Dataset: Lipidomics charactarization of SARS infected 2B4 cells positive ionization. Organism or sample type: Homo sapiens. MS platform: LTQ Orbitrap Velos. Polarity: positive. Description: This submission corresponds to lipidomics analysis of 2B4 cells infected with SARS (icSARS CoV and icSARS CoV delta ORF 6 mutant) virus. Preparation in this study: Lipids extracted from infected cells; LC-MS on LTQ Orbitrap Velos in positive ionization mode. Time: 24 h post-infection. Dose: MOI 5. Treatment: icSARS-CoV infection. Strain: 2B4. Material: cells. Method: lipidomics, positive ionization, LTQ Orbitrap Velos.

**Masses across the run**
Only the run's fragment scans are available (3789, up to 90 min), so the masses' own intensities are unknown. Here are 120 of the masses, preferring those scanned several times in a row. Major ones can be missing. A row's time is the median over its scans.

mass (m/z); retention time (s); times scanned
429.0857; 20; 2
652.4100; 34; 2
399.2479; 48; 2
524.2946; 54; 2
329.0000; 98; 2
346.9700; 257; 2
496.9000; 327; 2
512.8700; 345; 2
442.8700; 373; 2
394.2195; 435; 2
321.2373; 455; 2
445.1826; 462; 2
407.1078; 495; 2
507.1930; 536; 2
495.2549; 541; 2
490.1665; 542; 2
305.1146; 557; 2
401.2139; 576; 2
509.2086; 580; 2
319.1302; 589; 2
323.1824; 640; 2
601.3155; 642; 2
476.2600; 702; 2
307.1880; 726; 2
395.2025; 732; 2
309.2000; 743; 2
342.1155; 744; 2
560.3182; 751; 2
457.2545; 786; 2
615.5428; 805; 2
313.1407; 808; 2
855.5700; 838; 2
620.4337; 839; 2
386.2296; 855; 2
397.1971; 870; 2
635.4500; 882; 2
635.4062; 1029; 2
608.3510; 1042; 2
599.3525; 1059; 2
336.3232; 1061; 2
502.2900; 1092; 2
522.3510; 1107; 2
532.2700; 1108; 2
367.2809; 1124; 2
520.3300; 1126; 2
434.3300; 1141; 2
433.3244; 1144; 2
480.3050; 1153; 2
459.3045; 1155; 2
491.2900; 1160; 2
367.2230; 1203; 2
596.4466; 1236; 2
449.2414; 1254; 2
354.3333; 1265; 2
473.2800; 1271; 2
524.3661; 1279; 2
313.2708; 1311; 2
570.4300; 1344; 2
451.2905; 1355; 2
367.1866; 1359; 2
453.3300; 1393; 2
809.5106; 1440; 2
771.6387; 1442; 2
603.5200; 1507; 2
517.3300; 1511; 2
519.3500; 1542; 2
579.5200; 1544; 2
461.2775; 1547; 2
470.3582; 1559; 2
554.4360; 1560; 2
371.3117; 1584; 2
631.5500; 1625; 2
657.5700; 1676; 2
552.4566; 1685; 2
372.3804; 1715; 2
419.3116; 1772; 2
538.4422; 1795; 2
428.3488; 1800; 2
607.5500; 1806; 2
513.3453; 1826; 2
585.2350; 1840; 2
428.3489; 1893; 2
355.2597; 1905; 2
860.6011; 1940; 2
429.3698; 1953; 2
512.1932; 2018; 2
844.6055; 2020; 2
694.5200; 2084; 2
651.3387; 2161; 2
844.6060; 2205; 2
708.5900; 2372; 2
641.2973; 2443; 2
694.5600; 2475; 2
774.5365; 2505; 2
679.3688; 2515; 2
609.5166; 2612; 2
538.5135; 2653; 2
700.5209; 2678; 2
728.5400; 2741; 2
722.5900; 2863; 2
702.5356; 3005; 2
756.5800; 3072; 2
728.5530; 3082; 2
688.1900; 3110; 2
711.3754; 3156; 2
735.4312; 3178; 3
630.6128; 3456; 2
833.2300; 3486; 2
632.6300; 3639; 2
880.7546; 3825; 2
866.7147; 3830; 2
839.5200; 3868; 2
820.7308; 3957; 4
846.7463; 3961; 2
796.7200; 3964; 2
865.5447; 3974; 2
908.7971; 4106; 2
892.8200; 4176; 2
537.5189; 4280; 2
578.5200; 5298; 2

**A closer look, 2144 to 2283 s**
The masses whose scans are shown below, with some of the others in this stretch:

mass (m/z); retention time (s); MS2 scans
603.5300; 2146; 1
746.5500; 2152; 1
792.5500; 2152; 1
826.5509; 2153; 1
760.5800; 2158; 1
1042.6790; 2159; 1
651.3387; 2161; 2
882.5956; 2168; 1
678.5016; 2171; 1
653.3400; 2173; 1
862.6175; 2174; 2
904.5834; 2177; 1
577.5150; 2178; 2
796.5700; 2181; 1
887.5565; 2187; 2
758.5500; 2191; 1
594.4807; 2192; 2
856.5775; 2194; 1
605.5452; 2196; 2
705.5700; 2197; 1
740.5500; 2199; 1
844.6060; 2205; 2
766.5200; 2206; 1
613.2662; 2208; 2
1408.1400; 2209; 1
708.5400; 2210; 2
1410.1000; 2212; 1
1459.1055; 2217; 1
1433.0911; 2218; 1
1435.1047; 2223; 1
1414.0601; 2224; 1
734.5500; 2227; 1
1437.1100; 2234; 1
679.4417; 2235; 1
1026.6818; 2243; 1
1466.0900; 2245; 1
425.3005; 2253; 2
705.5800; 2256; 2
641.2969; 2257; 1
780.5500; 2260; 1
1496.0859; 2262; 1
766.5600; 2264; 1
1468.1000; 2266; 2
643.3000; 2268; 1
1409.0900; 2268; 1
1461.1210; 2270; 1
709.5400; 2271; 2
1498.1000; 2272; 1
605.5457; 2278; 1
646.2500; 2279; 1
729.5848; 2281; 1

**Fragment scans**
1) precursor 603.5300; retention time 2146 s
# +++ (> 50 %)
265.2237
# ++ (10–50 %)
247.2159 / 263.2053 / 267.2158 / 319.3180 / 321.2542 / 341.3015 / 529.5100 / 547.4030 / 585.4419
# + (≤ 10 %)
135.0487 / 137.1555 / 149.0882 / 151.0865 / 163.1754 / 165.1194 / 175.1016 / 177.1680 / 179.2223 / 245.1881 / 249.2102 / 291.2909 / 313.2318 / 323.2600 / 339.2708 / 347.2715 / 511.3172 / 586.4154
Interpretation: Ion formula probably C39H71O4+.

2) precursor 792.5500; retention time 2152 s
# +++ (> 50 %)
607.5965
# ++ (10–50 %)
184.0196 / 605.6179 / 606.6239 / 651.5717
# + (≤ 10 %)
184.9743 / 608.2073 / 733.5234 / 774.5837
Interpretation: Ion formula probably C45H79NO8P+. A better scan would help confirm this.

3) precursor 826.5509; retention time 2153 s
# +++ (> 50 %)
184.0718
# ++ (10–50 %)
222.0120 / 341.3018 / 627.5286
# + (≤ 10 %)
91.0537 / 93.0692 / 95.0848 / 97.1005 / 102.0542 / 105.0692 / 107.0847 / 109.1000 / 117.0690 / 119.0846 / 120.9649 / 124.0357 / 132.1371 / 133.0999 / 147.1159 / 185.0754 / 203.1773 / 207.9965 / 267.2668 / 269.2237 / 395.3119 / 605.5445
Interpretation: Low-mass fragments fit 132.1371 C7H18NO+, 102.0542 C4H8NO2+, 95.0848 C7H11+.

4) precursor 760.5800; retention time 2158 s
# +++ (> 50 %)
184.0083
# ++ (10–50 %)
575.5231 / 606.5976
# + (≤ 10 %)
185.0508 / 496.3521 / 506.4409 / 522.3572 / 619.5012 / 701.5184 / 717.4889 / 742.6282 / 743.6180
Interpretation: Ion formula probably C42H83NO8P+. A better scan would help confirm this.

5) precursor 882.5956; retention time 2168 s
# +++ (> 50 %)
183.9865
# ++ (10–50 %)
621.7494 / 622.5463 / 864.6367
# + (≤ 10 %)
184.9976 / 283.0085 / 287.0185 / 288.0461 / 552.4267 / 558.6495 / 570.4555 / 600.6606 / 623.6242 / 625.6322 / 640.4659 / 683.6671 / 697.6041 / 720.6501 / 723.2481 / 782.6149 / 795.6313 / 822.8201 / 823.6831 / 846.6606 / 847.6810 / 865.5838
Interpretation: Ion formula probably C52H85NO8P+. A better scan would help confirm this.

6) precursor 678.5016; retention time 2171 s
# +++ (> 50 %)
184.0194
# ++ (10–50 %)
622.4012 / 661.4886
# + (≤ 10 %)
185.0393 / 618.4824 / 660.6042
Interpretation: Ion formula C36H73NO8P+; adduct and structure open. A better scan would help confirm this. Some main peaks are unassigned, so the spectrum may be mixed.

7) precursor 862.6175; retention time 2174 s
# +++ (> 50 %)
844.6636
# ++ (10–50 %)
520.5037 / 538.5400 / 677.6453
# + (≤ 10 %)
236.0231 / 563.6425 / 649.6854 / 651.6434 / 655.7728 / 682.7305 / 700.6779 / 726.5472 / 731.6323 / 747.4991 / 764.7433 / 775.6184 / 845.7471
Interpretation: Ion formula probably C46H88NO13+. Some main peaks are unassigned, so the spectrum may be mixed.

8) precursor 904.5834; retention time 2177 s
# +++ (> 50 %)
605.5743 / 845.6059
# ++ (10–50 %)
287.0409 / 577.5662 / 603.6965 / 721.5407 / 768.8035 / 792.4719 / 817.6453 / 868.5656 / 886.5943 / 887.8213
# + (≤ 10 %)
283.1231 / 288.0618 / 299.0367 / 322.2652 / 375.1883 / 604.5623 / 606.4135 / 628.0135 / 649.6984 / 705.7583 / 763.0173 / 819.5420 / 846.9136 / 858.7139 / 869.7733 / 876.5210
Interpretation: Neutral losses: 2 H2O to 868.5656. Ion formula probably C47H87NO13P+.

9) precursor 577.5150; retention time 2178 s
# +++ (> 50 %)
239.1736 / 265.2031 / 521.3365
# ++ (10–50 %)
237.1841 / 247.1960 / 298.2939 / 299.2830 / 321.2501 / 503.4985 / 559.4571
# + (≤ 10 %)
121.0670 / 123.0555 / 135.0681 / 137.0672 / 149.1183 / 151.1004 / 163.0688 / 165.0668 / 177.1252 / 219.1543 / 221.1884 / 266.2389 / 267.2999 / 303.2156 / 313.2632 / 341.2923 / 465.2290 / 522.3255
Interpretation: Ion formula C37H69O4+; adduct and structure open. A better scan would help confirm this.

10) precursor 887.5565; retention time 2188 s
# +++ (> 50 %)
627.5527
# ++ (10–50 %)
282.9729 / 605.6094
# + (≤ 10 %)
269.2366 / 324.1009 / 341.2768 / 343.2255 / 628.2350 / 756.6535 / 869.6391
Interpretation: Likely formula C45H85O13P ([M+Na]+, ion C45H85NaO13P+). A better scan would help confirm this.

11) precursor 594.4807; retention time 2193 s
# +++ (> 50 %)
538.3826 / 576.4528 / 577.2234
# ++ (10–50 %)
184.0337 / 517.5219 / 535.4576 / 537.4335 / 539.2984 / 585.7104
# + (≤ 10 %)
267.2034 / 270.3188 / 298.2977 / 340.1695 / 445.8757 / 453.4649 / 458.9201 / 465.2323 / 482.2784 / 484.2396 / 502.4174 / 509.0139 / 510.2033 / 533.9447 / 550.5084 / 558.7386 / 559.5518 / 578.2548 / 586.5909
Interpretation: Ion formula C32H69NO6P+; adduct and structure open. A better scan would help confirm this.

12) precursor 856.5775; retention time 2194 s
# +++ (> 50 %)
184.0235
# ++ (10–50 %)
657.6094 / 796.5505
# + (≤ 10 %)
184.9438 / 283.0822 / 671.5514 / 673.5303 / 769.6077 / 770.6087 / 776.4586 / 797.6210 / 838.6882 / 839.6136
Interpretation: A weak lead: PC 42:9, C50H82NO8P, [M+H]+.

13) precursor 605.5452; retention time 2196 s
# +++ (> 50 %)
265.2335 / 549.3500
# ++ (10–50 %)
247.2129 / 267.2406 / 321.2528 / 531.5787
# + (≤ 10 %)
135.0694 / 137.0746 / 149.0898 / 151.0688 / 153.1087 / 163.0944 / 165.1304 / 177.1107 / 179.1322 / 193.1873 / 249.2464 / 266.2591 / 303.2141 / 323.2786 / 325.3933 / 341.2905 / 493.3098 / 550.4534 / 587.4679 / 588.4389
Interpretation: Ion formula probably C39H73O4+.

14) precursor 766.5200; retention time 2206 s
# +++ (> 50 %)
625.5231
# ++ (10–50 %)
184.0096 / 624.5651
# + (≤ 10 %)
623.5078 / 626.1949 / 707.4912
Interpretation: Ion formula probably C43H75NO8P+. The selected precursor is its M+2 isotope peak.

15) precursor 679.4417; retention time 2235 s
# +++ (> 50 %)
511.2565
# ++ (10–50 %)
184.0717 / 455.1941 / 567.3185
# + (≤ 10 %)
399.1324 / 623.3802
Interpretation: Likely formula C42H63O5P ([M+H]+, ion C42H64O5P+).

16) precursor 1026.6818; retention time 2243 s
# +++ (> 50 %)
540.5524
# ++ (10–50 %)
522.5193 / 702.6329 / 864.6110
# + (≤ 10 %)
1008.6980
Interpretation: Ion formula probably C52H100NO18+. A better scan would help confirm this. Some main peaks are unassigned, so the spectrum may be mixed.

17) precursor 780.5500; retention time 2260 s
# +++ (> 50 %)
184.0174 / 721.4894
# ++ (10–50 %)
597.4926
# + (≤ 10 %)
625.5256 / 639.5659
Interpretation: Ion formula probably C44H79NO8P+. A better scan would help confirm this.

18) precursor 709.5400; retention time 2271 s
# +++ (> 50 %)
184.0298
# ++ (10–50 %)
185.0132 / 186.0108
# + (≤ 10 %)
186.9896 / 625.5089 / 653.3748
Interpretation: Candidate ion formulas, none certain: C37H78N2O8P+ 0.09.

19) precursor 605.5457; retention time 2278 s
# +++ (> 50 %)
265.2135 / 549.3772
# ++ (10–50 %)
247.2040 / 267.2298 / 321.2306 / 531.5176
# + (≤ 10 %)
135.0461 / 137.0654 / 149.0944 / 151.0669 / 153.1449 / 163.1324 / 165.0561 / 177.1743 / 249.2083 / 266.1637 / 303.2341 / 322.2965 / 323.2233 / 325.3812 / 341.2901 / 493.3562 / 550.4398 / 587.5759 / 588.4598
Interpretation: Ion formula probably C39H73O4+.

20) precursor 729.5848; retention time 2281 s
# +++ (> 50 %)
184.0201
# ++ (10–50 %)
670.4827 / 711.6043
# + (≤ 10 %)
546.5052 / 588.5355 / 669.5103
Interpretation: Ion formula probably C41H82N2O6P+. A better scan would help confirm this.

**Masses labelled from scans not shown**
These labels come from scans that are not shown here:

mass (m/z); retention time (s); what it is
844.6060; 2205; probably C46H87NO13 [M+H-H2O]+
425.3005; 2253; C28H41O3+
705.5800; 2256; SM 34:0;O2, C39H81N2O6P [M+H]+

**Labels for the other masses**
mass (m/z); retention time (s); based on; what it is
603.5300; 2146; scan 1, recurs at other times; tentatively C39H71O4+ (perhaps background, or a peak's tail)
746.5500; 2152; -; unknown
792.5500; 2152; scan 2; tentatively C45H79NO8P+
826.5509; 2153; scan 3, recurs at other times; unknown (perhaps background, or a peak's tail)
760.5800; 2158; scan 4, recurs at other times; tentatively C42H83NO8P+ (perhaps background, or a peak's tail)
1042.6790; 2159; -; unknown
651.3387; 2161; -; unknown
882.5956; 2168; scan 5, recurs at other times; tentatively C52H85NO8P+ (perhaps background, or a peak's tail)
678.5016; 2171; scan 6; probably C36H73NO8P+ (the spectrum may be mixed)
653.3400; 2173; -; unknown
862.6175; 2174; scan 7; tentatively C46H88NO13+ (the spectrum may be mixed)
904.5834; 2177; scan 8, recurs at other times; tentatively C47H87NO13P+ (perhaps background, or a peak's tail)
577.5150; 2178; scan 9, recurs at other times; probably C37H69O4+ (perhaps background, or a peak's tail)
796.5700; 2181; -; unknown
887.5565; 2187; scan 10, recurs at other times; probably C45H85O13P [M+Na]+ (perhaps background, or a peak's tail)
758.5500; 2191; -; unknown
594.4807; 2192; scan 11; probably C32H69NO6P+
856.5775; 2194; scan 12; tentatively PC 42:9, C50H82NO8P [M+H]+
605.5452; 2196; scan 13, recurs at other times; tentatively C39H73O4+ (perhaps background, or a peak's tail)
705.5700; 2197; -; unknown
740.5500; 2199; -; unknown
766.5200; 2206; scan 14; perhaps an isotope peak of C43H75NO8P+
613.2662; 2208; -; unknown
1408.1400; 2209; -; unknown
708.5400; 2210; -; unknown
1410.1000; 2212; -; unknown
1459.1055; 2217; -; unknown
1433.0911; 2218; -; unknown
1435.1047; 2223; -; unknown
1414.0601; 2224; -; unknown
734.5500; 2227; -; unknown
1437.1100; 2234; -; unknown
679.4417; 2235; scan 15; probably C42H63O5P [M+H]+
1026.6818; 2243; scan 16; tentatively C52H100NO18+ (the spectrum may be mixed)
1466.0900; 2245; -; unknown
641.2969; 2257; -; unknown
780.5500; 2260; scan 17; tentatively C44H79NO8P+
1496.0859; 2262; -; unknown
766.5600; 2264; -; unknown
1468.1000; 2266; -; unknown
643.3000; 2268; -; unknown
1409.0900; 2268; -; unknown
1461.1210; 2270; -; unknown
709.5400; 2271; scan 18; unknown
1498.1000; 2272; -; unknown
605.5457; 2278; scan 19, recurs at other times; tentatively C39H73O4+ (perhaps background, or a peak's tail)
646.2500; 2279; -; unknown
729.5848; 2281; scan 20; tentatively C41H82N2O6P+